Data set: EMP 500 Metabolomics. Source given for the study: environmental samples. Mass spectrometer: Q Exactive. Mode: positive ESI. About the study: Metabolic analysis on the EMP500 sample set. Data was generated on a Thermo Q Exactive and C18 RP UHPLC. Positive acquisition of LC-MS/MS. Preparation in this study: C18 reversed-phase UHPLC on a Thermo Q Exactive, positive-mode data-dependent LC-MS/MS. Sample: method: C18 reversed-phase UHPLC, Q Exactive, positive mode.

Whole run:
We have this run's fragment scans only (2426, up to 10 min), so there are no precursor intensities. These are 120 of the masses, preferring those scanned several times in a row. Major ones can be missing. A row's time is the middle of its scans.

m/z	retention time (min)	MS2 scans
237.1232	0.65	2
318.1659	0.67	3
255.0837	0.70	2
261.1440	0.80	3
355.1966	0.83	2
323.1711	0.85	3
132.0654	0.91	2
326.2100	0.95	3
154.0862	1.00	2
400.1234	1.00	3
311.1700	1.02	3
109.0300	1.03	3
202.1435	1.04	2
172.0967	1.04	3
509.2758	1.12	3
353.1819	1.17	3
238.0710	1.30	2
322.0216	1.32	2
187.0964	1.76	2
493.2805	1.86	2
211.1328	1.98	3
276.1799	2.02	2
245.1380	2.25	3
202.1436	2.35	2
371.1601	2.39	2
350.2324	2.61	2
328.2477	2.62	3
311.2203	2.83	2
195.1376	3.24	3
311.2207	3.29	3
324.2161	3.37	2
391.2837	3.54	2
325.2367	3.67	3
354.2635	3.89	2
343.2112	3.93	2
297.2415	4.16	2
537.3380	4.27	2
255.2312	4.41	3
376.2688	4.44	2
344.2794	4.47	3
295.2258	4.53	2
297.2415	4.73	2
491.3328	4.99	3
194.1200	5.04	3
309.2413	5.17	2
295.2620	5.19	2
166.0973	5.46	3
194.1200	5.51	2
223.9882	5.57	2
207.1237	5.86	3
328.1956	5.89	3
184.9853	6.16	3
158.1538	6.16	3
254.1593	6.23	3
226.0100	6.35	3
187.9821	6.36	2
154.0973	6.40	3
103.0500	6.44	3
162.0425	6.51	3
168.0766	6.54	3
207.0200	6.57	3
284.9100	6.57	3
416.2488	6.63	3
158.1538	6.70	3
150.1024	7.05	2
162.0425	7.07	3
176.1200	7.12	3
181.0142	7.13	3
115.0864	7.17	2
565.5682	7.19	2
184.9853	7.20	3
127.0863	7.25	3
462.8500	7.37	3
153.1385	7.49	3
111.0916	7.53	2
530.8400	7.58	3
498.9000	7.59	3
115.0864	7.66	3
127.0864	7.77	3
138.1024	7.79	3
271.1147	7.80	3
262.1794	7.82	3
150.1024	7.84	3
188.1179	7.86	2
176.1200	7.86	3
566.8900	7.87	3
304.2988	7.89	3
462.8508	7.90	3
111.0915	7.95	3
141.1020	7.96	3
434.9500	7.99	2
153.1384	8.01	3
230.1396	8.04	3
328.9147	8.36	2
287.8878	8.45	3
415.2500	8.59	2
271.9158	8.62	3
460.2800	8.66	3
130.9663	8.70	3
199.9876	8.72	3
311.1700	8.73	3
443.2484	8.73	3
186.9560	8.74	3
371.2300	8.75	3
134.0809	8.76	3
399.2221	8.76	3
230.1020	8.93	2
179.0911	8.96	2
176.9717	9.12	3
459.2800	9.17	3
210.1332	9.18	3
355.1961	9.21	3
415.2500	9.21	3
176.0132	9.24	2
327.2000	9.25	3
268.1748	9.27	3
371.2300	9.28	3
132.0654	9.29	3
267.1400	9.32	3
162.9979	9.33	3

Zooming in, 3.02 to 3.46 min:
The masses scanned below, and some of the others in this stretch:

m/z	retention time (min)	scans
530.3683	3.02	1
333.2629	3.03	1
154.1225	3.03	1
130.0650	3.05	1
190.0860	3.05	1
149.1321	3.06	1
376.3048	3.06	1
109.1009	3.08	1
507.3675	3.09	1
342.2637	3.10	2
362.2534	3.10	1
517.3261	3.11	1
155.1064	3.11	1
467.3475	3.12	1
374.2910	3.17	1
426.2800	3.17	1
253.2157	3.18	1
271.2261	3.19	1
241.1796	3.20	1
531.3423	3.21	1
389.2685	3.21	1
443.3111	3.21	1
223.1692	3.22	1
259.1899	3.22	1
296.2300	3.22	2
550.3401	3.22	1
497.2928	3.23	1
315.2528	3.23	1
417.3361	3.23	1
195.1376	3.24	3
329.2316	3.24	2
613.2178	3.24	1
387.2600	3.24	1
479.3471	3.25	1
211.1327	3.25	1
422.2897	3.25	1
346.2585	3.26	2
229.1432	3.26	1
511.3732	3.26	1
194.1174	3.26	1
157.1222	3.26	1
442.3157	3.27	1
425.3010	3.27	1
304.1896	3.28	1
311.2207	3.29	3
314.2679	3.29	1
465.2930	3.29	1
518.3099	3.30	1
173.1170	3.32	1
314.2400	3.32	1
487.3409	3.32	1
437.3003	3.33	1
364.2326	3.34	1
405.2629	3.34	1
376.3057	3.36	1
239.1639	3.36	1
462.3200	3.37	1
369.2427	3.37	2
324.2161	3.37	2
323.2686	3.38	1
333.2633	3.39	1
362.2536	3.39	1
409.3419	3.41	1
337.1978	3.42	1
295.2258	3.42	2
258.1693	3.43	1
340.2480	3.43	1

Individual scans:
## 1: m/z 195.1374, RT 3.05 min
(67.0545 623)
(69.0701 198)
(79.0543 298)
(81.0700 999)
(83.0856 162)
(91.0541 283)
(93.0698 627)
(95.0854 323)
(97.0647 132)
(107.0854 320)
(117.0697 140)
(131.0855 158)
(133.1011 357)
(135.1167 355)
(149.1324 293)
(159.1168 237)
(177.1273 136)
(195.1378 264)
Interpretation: Composition C12H19O2+; not identified further. (p = 1.00).
Peak assignments: m/z 195.1378 C12H19O2+ precursor | m/z 177.1273 C12H17O+ (loss of H2O) | m/z 159.1168 C12H15+ (loss of 2 H2O) | m/z 149.1324 C11H17+ (loss of CH2O2) | m/z 135.1167 C10H15+ (loss of C2H4O2) | m/z 133.1011 C10H13+ (loss of C2H6O2) | m/z 131.0855 C10H11+ | m/z 117.0697 C9H9+ | m/z 107.0854 C8H11+ (loss of C4H8O2) | m/z 97.0647 C6H9O+ (loss of C6H10O) | m/z 95.0854 C7H11+ | m/z 93.0698 C7H9+ | m/z 91.0541 C7H7+ | m/z 83.0856 C6H11+ | m/z 81.0700 C6H9+ | m/z 79.0543 C6H7+ | m/z 69.0701 C5H9+ | m/z 67.0545 C5H7+

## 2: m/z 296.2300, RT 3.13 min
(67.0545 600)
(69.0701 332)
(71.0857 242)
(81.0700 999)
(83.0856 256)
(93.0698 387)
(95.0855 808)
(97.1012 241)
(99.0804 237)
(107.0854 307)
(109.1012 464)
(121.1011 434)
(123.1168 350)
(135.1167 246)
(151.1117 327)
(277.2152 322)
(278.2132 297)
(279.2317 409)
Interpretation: Best ion formula, uncertain: C18H31O3+. The selected precursor is its M+1 isotope peak. (p = 0.88)

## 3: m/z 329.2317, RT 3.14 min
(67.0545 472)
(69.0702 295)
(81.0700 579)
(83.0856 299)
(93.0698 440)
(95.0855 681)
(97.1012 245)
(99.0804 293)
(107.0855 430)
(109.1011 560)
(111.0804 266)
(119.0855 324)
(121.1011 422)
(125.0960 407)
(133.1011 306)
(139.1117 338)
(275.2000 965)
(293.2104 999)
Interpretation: Composition C18H33O5+; not identified further. (p = 1.00).
Peak assignments: m/z 293.2104 C18H29O3+ (loss of 2 H2O) | m/z 275.2000 C18H27O2+ (loss of 3 H2O) | m/z 139.1117 C9H15O+ | m/z 133.1011 C10H13+ | m/z 125.0960 C8H13O+ | m/z 121.1011 C9H13+ | m/z 119.0855 C9H11+ | m/z 111.0804 C7H11O+ | m/z 109.1011 C8H13+ | m/z 107.0855 C8H11+ | m/z 99.0804 C6H11O+ | m/z 97.1012 C7H13+ | m/z 95.0855 C7H11+ | m/z 93.0698 C7H9+ | m/z 83.0856 C6H11+ | m/z 81.0700 C6H9+ | m/z 69.0702 C5H9+ | m/z 67.0545 C5H7+

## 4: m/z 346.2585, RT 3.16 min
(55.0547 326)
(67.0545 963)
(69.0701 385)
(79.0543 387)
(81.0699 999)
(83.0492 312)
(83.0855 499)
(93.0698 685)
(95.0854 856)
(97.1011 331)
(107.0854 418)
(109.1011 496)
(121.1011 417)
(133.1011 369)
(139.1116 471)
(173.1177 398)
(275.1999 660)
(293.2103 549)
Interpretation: C18H36NO5+; most likely C18H32O5 as [M+NH4]+. No structure assigned. (p = 0.98).
Peak assignments: m/z 293.2103 C18H29O3+ (loss of 2 H2O + NH3) | m/z 275.1999 C18H27O2+ | m/z 173.1177 C9H17O3+ | m/z 139.1116 C9H15O+ | m/z 133.1011 C10H13+ | m/z 121.1011 C9H13+ | m/z 109.1011 C8H13+ | m/z 107.0854 C8H11+ | m/z 97.1011 C7H13+ | m/z 95.0854 C7H11+ | m/z 93.0698 C7H9+ | m/z 83.0855 C6H11+ | m/z 83.0492 C5H7O+ | m/z 81.0699 C6H9+ | m/z 79.0543 C6H7+ | m/z 69.0701 C5H9+ | m/z 67.0545 C5H7+ | m/z 55.0547 C4H7+

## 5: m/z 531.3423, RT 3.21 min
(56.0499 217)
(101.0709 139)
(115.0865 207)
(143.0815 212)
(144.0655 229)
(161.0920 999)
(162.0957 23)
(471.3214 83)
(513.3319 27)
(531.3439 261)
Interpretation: Composition C30H47N2O6+; not identified further. (p = 0.99). Likely class: Steroids and steroid derivatives.
Peak assignments: m/z 531.3439 C30H47N2O6+ precursor | m/z 471.3214 C28H43N2O4+ (loss of C2H4O2) | m/z 161.0920 C6H13N2O3+ | m/z 144.0655 C6H10NO3+ | m/z 143.0815 C6H11N2O2+ | m/z 115.0865 C5H11N2O+ | m/z 101.0709 C4H9N2O+ | m/z 56.0499 C3H6N+

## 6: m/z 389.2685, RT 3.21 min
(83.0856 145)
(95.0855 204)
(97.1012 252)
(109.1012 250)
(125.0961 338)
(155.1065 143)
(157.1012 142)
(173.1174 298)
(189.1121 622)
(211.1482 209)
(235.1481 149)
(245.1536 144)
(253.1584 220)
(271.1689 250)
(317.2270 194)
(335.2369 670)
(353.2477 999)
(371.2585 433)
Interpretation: Composition C24H37O4+; not identified further. (p = 1.00). Likely class: Steroids and steroid derivatives.
Peak assignments: m/z 371.2585 C24H35O3+ (loss of H2O) | m/z 353.2477 C24H33O2+ (loss of 2 H2O) | m/z 335.2369 C24H31O+ (loss of 3 H2O) | m/z 317.2270 C24H29+ | m/z 271.1689 C18H23O2+ | m/z 245.1536 C16H21O2+ | m/z 211.1482 C16H19+ | m/z 189.1121 C9H17O4+ | m/z 173.1174 C9H17O3+ | m/z 157.1012 C12H13+ | m/z 155.1065 C9H15O2+ | m/z 125.0961 C8H13O+ | m/z 109.1012 C8H13+ | m/z 97.1012 C7H13+ | m/z 95.0855 C7H11+ | m/z 83.0856 C6H11+

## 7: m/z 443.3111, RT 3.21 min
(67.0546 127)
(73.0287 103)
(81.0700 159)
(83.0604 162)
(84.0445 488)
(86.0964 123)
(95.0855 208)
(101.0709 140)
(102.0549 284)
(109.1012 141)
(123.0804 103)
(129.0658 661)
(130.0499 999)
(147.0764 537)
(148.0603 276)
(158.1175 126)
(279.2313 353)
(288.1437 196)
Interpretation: C23H43N2O6+; most likely C23H42N2O6 as [M+H]+. No structure assigned. (p = 0.91). Likely class: Carboxylic acids and derivatives.
Peak assignments: m/z 288.1437 C13H22NO6+ | m/z 279.2313 C18H31O2+ | m/z 158.1175 C8H16NO2+ | m/z 148.0603 C5H10NO4+ | m/z 147.0764 C5H11N2O3+ | m/z 130.0499 C5H8NO3+ | m/z 129.0658 C5H9N2O2+ | m/z 123.0804 C8H11O+ | m/z 109.1012 C8H13+ | m/z 102.0549 C4H8NO2+ | m/z 101.0709 C4H9N2O+ | m/z 95.0855 C7H11+ | m/z 86.0964 C5H12N+ | m/z 84.0445 C4H6NO+ | m/z 83.0604 C4H7N2+ | m/z 81.0700 C6H9+ | m/z 73.0287 C3H5O2+ | m/z 67.0546 C5H7+

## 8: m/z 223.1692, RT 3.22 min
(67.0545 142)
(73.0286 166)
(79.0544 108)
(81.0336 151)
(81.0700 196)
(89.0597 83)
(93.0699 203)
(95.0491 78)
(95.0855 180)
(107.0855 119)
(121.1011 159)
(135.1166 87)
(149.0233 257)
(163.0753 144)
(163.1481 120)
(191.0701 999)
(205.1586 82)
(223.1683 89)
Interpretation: C14H23O2+; most likely C14H22O2 as [M+H]+. No structure assigned. (p = 0.70).
Ranked candidates for C14H22O2 [M+H]+: 14-methyl-1-oxacyclotetradeca-3,5-dien-2-one, CC1CCCCCCCC=CC=CC(=O)O1: 0.18 | other: 0.82
Peak assignments: m/z 223.1683 C14H23O2+ precursor | m/z 205.1586 C14H21O+ (loss of H2O) | m/z 163.1481 C12H19+ (loss of C2H4O2) | m/z 135.1166 C10H15+ (loss of C4H8O2) | m/z 121.1011 C9H13+ | m/z 107.0855 C8H11+ | m/z 95.0855 C7H11+ | m/z 95.0491 C6H7O+ | m/z 93.0699 C7H9+ | m/z 81.0700 C6H9+ | m/z 81.0336 C5H5O+ | m/z 79.0544 C6H7+ | m/z 73.0286 C3H5O2+ | m/z 67.0545 C5H7+

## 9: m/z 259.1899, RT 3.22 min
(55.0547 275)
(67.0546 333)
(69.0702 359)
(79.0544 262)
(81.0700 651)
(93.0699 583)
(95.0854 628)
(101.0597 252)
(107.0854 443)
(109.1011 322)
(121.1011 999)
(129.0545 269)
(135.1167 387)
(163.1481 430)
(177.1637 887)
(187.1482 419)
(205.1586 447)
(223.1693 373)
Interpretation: C14H27O4+; most likely C14H26O4 as [M+H]+. No structure assigned. (p = 0.90).
Peak assignments: m/z 223.1693 C14H23O2+ (loss of 2 H2O) | m/z 205.1586 C14H21O+ (loss of 3 H2O) | m/z 187.1482 C14H19+ | m/z 177.1637 C13H21+ | m/z 163.1481 C12H19+ | m/z 135.1167 C10H15+ | m/z 129.0545 C6H9O3+ | m/z 121.1011 C9H13+ | m/z 109.1011 C8H13+ | m/z 107.0854 C8H11+ | m/z 101.0597 C5H9O2+ | m/z 95.0854 C7H11+ | m/z 93.0699 C7H9+ | m/z 81.0700 C6H9+ | m/z 79.0544 C6H7+ | m/z 69.0702 C5H9+ | m/z 67.0546 C5H7+ | m/z 55.0547 C4H7+

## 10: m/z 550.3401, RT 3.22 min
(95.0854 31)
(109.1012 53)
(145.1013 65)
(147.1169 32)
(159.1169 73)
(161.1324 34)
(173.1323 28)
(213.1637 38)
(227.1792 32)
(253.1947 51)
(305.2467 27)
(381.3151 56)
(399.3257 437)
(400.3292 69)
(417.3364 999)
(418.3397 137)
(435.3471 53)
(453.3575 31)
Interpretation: Composition C27H52NO8S+; not identified further.

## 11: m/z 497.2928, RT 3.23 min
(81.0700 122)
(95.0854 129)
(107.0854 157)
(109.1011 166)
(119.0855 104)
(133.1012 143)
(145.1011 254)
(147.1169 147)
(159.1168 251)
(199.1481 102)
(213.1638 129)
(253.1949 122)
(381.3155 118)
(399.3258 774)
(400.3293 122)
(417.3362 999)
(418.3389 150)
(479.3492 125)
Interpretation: [M+H-2H2O]+ of CARP toxin (C27H48O8S); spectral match. CC(CCCC(CO)COS(=O)(=O)O)C1CCC2C3C(O)CC4CC(O)CCC4(C)C3CC(O)C12C.
Peak assignments: m/z 417.3362 C27H45O3+ (loss of SO3) | m/z 399.3258 C27H43O2+ (loss of H2O4S) | m/z 253.1949 C19H25+ | m/z 213.1638 C16H21+ | m/z 199.1481 C15H19+ | m/z 159.1168 C12H15+ | m/z 147.1169 C11H15+ | m/z 145.1011 C11H13+ | m/z 133.1012 C10H13+ | m/z 119.0855 C9H11+ | m/z 109.1011 C8H13+ | m/z 107.0854 C8H11+ | m/z 95.0854 C7H11+

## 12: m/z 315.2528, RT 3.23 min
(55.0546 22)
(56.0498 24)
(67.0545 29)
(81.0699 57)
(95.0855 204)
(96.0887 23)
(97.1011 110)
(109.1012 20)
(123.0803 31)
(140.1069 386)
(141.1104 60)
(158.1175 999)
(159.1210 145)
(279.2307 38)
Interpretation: C18H35O4+; most likely C18H34O4 as [M+H]+. No structure assigned. Some main peaks are unassigned, so the spectrum may be mixed.

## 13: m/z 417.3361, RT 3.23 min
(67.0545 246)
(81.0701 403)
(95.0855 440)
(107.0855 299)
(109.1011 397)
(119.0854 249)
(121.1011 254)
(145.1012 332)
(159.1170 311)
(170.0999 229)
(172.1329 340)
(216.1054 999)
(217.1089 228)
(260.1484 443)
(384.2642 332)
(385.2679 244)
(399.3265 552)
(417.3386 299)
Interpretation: Composition C27H45O3+; not identified further. (p = 0.99). Likely class: Steroids and steroid derivatives.
Ranked candidates for C27H44O3 [M+H]+: Calcitriol, C=C1C(=CC=C2CCCC3(C)C2CCC3C(C)CCCC(C)(C)O)CC(O)CC1O: 0.34 | Secalciferol, C=C1CCC(O)CC1=CC=C1CCCC2(C)C1CCC2C(C)CCC(O)C(C)(C)O: 0.20 | 20S,24S-dihydroxycholecalciferol, C=C1CCC(O)CC1=CC=C1CCCC2(C)C1CCC2C(C)(O)CCC(O)C(C)C: 0.08 | other: 0.38
Peak assignments: m/z 417.3386 C27H45O3+ precursor | m/z 399.3265 C27H43O2+ (loss of H2O) | m/z 159.1170 C12H15+ | m/z 145.1012 C11H13+ | m/z 121.1011 C9H13+ | m/z 119.0854 C9H11+ | m/z 109.1011 C8H13+ | m/z 107.0855 C8H11+ | m/z 95.0855 C7H11+ | m/z 81.0701 C6H9+ | m/z 67.0545 C5H7+

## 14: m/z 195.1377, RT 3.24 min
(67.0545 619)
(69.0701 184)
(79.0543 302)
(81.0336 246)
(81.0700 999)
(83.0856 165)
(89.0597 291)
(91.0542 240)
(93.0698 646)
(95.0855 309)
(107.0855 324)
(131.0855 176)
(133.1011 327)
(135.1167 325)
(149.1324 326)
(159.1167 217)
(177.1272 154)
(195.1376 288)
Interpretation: Composition C12H19O2+; not identified further. (p = 1.00).
Peak assignments: m/z 195.1376 C12H19O2+ precursor | m/z 177.1272 C12H17O+ (loss of H2O) | m/z 159.1167 C12H15+ (loss of 2 H2O) | m/z 149.1324 C11H17+ (loss of CH2O2) | m/z 135.1167 C10H15+ (loss of C2H4O2) | m/z 133.1011 C10H13+ (loss of C2H6O2) | m/z 131.0855 C10H11+ | m/z 107.0855 C8H11+ (loss of C4H8O2) | m/z 95.0855 C7H11+ | m/z 93.0698 C7H9+ | m/z 91.0542 C7H7+ | m/z 83.0856 C6H11+ | m/z 81.0700 C6H9+ | m/z 81.0336 C5H5O+ | m/z 79.0543 C6H7+ | m/z 69.0701 C5H9+ | m/z 67.0545 C5H7+

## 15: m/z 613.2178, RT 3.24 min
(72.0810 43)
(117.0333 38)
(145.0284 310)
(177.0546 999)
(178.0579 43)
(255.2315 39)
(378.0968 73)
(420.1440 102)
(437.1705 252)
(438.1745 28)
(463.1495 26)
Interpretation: Best ion formula, uncertain: C34H33N2O9+. (p = 0.63).
Peak assignments: m/z 437.1705 C24H25N2O6+ | m/z 420.1440 C24H22NO6+ | m/z 378.0968 C21H16NO6+ | m/z 177.0546 C10H9O3+ | m/z 145.0284 C9H5O2+ | m/z 72.0810 C4H10N+

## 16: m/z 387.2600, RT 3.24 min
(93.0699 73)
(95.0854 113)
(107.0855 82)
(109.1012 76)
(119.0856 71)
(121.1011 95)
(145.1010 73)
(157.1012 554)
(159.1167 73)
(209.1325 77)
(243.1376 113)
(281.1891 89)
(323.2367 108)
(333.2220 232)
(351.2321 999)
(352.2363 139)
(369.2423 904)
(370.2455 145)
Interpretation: Small ions: 159.1167 C12H15+, 157.1012 C12H13+, 145.1010 C11H13+, 121.1011 C9H13+, 119.0856 C9H11+, 109.1012 C8H13+, 107.0855 C8H11+, 95.0854 C7H11+, 93.0699 C7H9+.

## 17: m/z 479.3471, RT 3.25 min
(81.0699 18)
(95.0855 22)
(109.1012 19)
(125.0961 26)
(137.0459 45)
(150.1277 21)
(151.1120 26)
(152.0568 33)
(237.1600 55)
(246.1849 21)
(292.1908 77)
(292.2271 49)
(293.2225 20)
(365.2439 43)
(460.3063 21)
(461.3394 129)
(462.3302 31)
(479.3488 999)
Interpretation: Formula candidates: C27H47N2O5+ 0.85. Top candidate: [M+H]+ of C27H46N2O5. Under C27H47N2O5+: fragments: 461.3394 C27H45N2O4+, 365.2439 C20H33N2O4+, 293.2225 C17H29N2O2+, 292.2271 C18H30NO2+, 292.1908 C17H26NO3+, 246.1849 C16H24NO+, 237.1600 C13H21N2O2+, 151.1120 C10H15O+, 150.1277 C10H16N+, 125.0961 C8H13O+, 109.1012 C8H13+, 95.0855 C7H11+, 81.0699 C6H9+.

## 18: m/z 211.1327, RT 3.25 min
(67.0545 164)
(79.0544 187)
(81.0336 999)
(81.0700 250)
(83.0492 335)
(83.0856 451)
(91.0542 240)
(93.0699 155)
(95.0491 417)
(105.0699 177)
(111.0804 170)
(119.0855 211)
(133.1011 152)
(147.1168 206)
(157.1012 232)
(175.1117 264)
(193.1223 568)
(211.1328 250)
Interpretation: Composition C12H19O3+; not identified further. (p = 1.00).
Peak assignments: m/z 211.1328 C12H19O3+ precursor | m/z 193.1223 C12H17O2+ (loss of H2O) | m/z 175.1117 C12H15O+ (loss of 2 H2O) | m/z 157.1012 C12H13+ (loss of 3 H2O) | m/z 147.1168 C11H15+ (loss of CH2O2 + H2O) | m/z 133.1011 C10H13+ (loss of C2H6O3) | m/z 119.0855 C9H11+ (loss of C3H8O3) | m/z 111.0804 C7H11O+ | m/z 105.0699 C8H9+ | m/z 95.0491 C6H7O+ | m/z 93.0699 C7H9+ | m/z 91.0542 C7H7+ | m/z 83.0856 C6H11+ | m/z 83.0492 C5H7O+ | m/z 81.0700 C6H9+ | m/z 81.0336 C5H5O+ | m/z 79.0544 C6H7+ | m/z 67.0545 C5H7+

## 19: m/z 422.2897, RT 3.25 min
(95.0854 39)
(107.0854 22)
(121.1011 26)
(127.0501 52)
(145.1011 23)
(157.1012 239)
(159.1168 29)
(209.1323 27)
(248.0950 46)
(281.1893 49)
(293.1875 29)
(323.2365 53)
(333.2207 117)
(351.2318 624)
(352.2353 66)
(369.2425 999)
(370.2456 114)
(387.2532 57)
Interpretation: [M+NH4]+ of C24H36O5; a weak lead is 3a-7,12-diketo-cholanic-acid, CC(CCC(=O)O)C1CCC2C3C(=O)CC4CC(O)CCC4(C)C3CC(=O)C12C or something close to it. (p = 0.67). Likely class: Steroids and steroid derivatives.
Ranked candidates for C24H36O5 [M+NH4]+: 3a-7,12-diketo-cholanic-acid, CC(CCC(=O)O)C1CCC2C3C(=O)CC4CC(O)CCC4(C)C3CC(=O)C12C: 0.44 | other: 0.56
Peak assignments: m/z 387.2532 C24H35O4+ (loss of H2O + NH3) | m/z 369.2425 C24H33O3+ (loss of 2 H2O + NH3) | m/z 351.2318 C24H31O2+ | m/z 333.2207 C24H29O+ | m/z 323.2365 C23H31O+ | m/z 157.1012 C12H13+

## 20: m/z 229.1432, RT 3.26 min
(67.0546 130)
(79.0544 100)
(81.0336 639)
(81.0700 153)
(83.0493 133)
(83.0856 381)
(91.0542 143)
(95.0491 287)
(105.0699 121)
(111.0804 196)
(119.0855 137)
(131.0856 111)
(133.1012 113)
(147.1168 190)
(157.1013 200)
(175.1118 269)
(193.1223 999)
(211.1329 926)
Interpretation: C12H21O4+; most likely C12H20O4 as [M+H]+. No structure assigned. (p = 0.98).
Ranked candidates for C12H20O4 [M+H]+: 9,12-Dioxo-dodecanoic acid, O=CCCC(=O)CCCCCCCC(=O)O: 0.18 | 7-(3-hydroxy-6-oxabicyclo[3.1.0]hexan-2-yl)heptanoic acid, O=C(O)CCCCCCC1C(O)CC2OC21: 0.04 | other: 0.78
Peak assignments: m/z 211.1329 C12H19O3+ (loss of H2O) | m/z 193.1223 C12H17O2+ (loss of 2 H2O) | m/z 175.1118 C12H15O+ (loss of 3 H2O) | m/z 157.1013 C12H13+ | m/z 147.1168 C11H15+ | m/z 133.1012 C10H13+ | m/z 131.0856 C10H11+ | m/z 119.0855 C9H11+ | m/z 111.0804 C7H11O+ | m/z 105.0699 C8H9+ | m/z 95.0491 C6H7O+ | m/z 91.0542 C7H7+ | m/z 83.0856 C6H11+ | m/z 83.0493 C5H7O+ | m/z 81.0700 C6H9+ | m/z 81.0336 C5H5O+ | m/z 79.0544 C6H7+ | m/z 67.0546 C5H7+

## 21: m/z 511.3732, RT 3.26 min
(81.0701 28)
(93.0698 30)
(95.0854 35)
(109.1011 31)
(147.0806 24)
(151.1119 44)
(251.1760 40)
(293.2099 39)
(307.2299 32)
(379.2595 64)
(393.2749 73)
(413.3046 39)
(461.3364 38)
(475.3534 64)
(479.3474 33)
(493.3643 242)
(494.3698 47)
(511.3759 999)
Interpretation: Best ion formula, uncertain: C28H51N2O6+. (p = 0.80).
Peak assignments: m/z 511.3759 C28H51N2O6+ precursor | m/z 493.3643 C28H49N2O5+ (loss of H2O) | m/z 479.3474 C27H47N2O5+ (loss of CH4O) | m/z 475.3534 C28H47N2O4+ (loss of 2 H2O) | m/z 461.3364 C27H45N2O4+ | m/z 413.3046 C27H41O3+ | m/z 393.2749 C22H37N2O4+ | m/z 379.2595 C21H35N2O4+ | m/z 293.2099 C18H29O3+ | m/z 251.1760 C14H23N2O2+ | m/z 151.1119 C10H15O+ | m/z 147.0806 C10H11O+ | m/z 109.1011 C8H13+ | m/z 95.0854 C7H11+ | m/z 93.0698 C7H9+ | m/z 81.0701 C6H9+

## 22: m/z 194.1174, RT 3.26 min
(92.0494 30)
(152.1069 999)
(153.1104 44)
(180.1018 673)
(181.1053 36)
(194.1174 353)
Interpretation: Tentatively fusaric acid methyl ester, CCCCc1ccc(C(=O)OC)nc1 (C11H15NO2, [M+H]+). (p = 0.55).
Ranked candidates for C11H15NO2 [M+H]+: fusaric acid methyl ester, CCCCc1ccc(C(=O)OC)nc1: 0.55 | other: 0.45
Peak assignments: m/z 194.1174 C11H16NO2+ precursor | m/z 180.1018 C10H14NO2+ (loss of CH2) | m/z 152.1069 C9H14NO+ (loss of C2H2O)

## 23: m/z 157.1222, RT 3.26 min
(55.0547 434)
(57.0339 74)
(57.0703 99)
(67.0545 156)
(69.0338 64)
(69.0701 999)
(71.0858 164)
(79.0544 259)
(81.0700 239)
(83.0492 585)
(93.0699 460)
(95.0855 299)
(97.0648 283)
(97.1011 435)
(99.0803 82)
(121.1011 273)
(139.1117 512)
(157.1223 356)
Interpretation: C9H17O2+; most likely C9H16O2 as [M+H]+. No structure assigned. (p = 0.96).
Peak assignments: m/z 157.1223 C9H17O2+ precursor | m/z 139.1117 C9H15O+ (loss of H2O) | m/z 121.1011 C9H13+ (loss of 2 H2O) | m/z 99.0803 C6H11O+ (loss of C3H6O) | m/z 97.1011 C7H13+ (loss of C2H4O2) | m/z 97.0648 C6H9O+ (loss of C3H8O) | m/z 95.0855 C7H11+ (loss of C2H6O2) | m/z 93.0699 C7H9+ | m/z 83.0492 C5H7O+ (loss of C4H10O) | m/z 81.0700 C6H9+ (loss of C3H8O2) | m/z 79.0544 C6H7+ | m/z 71.0858 C5H11+ (loss of C4H6O2) | m/z 69.0701 C5H9+ (loss of C4H8O2) | m/z 69.0338 C4H5O+ (loss of C5H12O) | m/z 67.0545 C5H7+ (loss of C4H10O2) | m/z 57.0703 C4H9+ | m/z 57.0339 C3H5O+ | m/z 55.0547 C4H7+

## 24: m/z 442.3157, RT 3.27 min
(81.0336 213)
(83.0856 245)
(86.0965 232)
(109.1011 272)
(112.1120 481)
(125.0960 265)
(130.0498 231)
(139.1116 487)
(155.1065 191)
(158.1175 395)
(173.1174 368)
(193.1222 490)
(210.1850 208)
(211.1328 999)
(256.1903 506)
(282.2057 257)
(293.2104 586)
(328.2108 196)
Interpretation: Composition C24H44NO6+; not identified further. (p = 0.95). Likely class: Carboxylic acids and derivatives.
Peak assignments: m/z 328.2108 C17H30NO5+ | m/z 293.2104 C18H29O3+ | m/z 282.2057 C16H28NO3+ | m/z 256.1903 C14H26NO3+ | m/z 211.1328 C12H19O3+ | m/z 210.1850 C13H24NO+ | m/z 193.1222 C12H17O2+ | m/z 173.1174 C9H17O3+ | m/z 158.1175 C8H16NO2+ | m/z 155.1065 C9H15O2+ | m/z 139.1116 C9H15O+ | m/z 130.0498 C5H8NO3+ | m/z 125.0960 C8H13O+ | m/z 112.1120 C7H14N+ | m/z 109.1011 C8H13+ | m/z 86.0965 C5H12N+ | m/z 83.0856 C6H11+ | m/z 81.0336 C5H5O+

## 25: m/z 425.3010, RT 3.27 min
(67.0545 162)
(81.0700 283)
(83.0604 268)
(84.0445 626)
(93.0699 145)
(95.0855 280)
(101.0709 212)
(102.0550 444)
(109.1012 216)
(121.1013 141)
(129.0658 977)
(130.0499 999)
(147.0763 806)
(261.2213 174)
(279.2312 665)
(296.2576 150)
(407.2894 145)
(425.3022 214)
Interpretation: Comes out with scan 7, and together they fit one molecule, C23H42N2O6, as [M+H]+ there and [M+H-H2O]+ here. That would make the ion C23H41N2O5+.
Peak assignments: m/z 425.3022 C23H41N2O5+ precursor | m/z 407.2894 C23H39N2O4+ (loss of H2O) | m/z 296.2576 C18H34NO2+ | m/z 279.2312 C18H31O2+ | m/z 261.2213 C18H29O+ | m/z 147.0763 C5H11N2O3+ | m/z 130.0499 C5H8NO3+ | m/z 129.0658 C5H9N2O2+ | m/z 121.1013 C9H13+ | m/z 109.1012 C8H13+ | m/z 102.0550 C4H8NO2+ | m/z 101.0709 C4H9N2O+ | m/z 95.0855 C7H11+ | m/z 93.0699 C7H9+ | m/z 84.0445 C4H6NO+ | m/z 83.0604 C4H7N2+ | m/z 81.0700 C6H9+ | m/z 67.0545 C5H7+

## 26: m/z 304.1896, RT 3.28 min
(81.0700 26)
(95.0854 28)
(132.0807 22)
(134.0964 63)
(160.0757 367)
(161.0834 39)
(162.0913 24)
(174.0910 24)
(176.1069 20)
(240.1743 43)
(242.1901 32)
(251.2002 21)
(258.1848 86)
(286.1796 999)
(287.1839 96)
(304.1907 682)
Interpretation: Composition C18H26NO3+; not identified further. (p = 0.99).
Peak assignments: m/z 304.1907 C18H26NO3+ precursor | m/z 286.1796 C18H24NO2+ (loss of H2O) | m/z 258.1848 C17H24NO+ (loss of CH2O2) | m/z 240.1743 C17H22N+ (loss of CH2O2 + H2O) | m/z 160.0757 C10H10NO+ | m/z 134.0964 C9H12N+

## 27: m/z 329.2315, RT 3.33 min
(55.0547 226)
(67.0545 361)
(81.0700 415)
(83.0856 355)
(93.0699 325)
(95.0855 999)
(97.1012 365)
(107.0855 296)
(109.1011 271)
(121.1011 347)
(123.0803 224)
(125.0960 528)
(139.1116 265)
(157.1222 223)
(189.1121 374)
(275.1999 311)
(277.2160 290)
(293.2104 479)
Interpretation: Elutes with scan 4, and the two masses fit one molecule, C18H32O5, as [M+NH4]+ there and [M+H]+ here. So this ion is probably C18H33O5+.
Peak assignments: m/z 293.2104 C18H29O3+ (loss of 2 H2O) | m/z 275.1999 C18H27O2+ (loss of 3 H2O) | m/z 189.1121 C9H17O4+ | m/z 157.1222 C9H17O2+ | m/z 139.1116 C9H15O+ | m/z 125.0960 C8H13O+ | m/z 123.0803 C8H11O+ | m/z 121.1011 C9H13+ | m/z 109.1011 C8H13+ | m/z 107.0855 C8H11+ | m/z 97.1012 C7H13+ | m/z 95.0855 C7H11+ | m/z 93.0699 C7H9+ | m/z 83.0856 C6H11+ | m/z 81.0700 C6H9+ | m/z 67.0545 C5H7+ | m/z 55.0547 C4H7+

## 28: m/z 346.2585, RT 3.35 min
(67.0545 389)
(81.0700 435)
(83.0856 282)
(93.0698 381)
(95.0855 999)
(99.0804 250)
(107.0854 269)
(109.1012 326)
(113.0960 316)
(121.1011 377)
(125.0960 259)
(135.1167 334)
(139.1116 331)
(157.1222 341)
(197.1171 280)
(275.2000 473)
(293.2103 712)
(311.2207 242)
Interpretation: C18H36NO5+; most likely C18H32O5 as [M+NH4]+. No structure assigned. (p = 0.95).
Peak assignments: m/z 311.2207 C18H31O4+ (loss of H2O + NH3) | m/z 293.2103 C18H29O3+ (loss of 2 H2O + NH3) | m/z 275.2000 C18H27O2+ | m/z 157.1222 C9H17O2+ | m/z 139.1116 C9H15O+ | m/z 135.1167 C10H15+ | m/z 125.0960 C8H13O+ | m/z 121.1011 C9H13+ | m/z 113.0960 C7H13O+ | m/z 109.1012 C8H13+ | m/z 107.0854 C8H11+ | m/z 99.0804 C6H11O+ | m/z 95.0855 C7H11+ | m/z 93.0698 C7H9+ | m/z 83.0856 C6H11+ | m/z 81.0700 C6H9+ | m/z 67.0545 C5H7+

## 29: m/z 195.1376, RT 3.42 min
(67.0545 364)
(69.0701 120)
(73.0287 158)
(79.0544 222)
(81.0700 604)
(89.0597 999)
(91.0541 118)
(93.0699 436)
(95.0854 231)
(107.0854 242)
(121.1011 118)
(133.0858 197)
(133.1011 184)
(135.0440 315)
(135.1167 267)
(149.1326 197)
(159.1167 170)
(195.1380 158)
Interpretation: Composition C12H19O2+; not identified further. (p = 1.00).
Peak assignments: m/z 195.1380 C12H19O2+ precursor | m/z 159.1167 C12H15+ (loss of 2 H2O) | m/z 149.1326 C11H17+ (loss of CH2O2) | m/z 135.1167 C10H15+ (loss of C2H4O2) | m/z 133.1011 C10H13+ (loss of C2H6O2) | m/z 121.1011 C9H13+ (loss of C3H6O2) | m/z 107.0854 C8H11+ (loss of C4H8O2) | m/z 95.0854 C7H11+ | m/z 93.0699 C7H9+ | m/z 91.0541 C7H7+ | m/z 81.0700 C6H9+ | m/z 79.0544 C6H7+ | m/z 73.0287 C3H5O2+ | m/z 69.0701 C5H9+ | m/z 67.0545 C5H7+

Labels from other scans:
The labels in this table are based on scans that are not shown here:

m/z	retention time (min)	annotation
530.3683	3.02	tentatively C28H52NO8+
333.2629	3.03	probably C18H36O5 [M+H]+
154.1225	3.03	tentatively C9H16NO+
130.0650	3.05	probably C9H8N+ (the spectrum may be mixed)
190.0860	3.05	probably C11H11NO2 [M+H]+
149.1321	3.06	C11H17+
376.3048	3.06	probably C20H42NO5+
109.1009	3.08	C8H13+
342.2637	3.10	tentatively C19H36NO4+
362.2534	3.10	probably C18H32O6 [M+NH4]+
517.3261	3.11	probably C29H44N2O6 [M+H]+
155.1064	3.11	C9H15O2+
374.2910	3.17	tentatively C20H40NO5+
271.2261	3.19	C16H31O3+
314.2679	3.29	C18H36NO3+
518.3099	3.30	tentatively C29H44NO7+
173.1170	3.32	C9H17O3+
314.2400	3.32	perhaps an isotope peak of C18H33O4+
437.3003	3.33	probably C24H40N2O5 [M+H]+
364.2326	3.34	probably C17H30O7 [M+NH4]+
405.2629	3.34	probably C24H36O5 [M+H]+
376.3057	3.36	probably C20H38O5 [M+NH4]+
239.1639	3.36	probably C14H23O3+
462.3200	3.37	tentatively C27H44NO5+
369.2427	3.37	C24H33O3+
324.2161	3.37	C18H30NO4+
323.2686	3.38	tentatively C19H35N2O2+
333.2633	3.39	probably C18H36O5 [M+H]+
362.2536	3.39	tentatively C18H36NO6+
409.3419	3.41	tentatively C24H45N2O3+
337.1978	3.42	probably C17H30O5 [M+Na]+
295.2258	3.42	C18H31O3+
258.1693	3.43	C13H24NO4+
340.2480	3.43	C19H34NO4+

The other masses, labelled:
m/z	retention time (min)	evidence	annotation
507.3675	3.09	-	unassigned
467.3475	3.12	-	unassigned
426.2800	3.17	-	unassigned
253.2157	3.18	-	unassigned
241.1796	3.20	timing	probably [M+H-H2O]+ of the molecule that gives 259.1899 (C14H26O4)
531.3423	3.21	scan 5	C30H47N2O6+
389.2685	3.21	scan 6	C24H37O4+
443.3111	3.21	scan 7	probably C23H42N2O6 [M+H]+
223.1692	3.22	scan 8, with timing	probably [M+H-2H2O]+ of the molecule that gives 259.1899 (C14H26O4)
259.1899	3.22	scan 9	probably C14H26O4 [M+H]+
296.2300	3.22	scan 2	perhaps an isotope peak of C18H31O3+
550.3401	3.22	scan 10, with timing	probably [M+NH4]+ of the molecule that gives 497.2928 (putatively CARP toxin)
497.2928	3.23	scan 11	putatively CARP toxin, C27H48O8S [M+H-2H2O]+
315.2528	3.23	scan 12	probably C18H34O4 [M+H]+ (the spectrum may be mixed)
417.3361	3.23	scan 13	C27H45O3+
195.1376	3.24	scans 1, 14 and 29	C12H19O2+
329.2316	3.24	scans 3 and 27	probably C18H32O5 [M+H]+
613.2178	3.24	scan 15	tentatively C34H33N2O9+
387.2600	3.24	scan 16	unassigned
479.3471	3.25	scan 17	unassigned
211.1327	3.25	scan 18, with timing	probably [M+H-H2O]+ of the molecule that gives 229.1432 (C12H20O4)
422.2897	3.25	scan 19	tentatively 3a-7,12-diketo-cholanic-acid or an isomer, C24H36O5 [M+NH4]+
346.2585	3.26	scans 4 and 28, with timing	probably [M+NH4]+ of the molecule that gives 329.2316 (C18H32O5)
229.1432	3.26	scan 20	probably C12H20O4 [M+H]+
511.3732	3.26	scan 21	tentatively C28H51N2O6+
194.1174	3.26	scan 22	tentatively fusaric acid methyl ester, C11H15NO2 [M+H]+
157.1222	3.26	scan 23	probably C9H16O2 [M+H]+
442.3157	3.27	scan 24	C24H44NO6+
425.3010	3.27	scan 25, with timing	probably [M+H-H2O]+ of the molecule that gives 443.3111 (C23H42N2O6)
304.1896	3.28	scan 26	C18H26NO3+
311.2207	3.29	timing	probably [M+H-H2O]+ of the molecule that gives 329.2316 (C18H32O5)
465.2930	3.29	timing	probably [M+Na]+ of the molecule that gives 443.3111 (C23H42N2O6)
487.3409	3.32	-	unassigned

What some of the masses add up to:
- At 3.21 min, 3 masses probably come from one molecule, C23H42N2O6: 443.3111 [M+H]+, 465.2930 [M+Na]+ and 425.3010 [M+H-H2O]+.
- At 3.22 min, 3 masses probably come from one molecule, C14H26O4: 259.1899 [M+H]+, 241.1796 [M+H-H2O]+ and 223.1692 [M+H-2H2O]+.
- At 3.23 min, 2 masses probably come from one molecule, putatively CARP toxin (C27H48O8S): 497.2928 [M+H-2H2O]+ and 550.3401 [M+NH4]+.
- At 3.24 min, 3 masses probably come from one molecule, C18H32O5: 329.2316 [M+H]+, 346.2585 [M+NH4]+ and 311.2207 [M+H-H2O]+.
- At 3.26 min, 2 masses probably come from one molecule, C12H20O4: 229.1432 [M+H]+ and 211.1327 [M+H-H2O]+.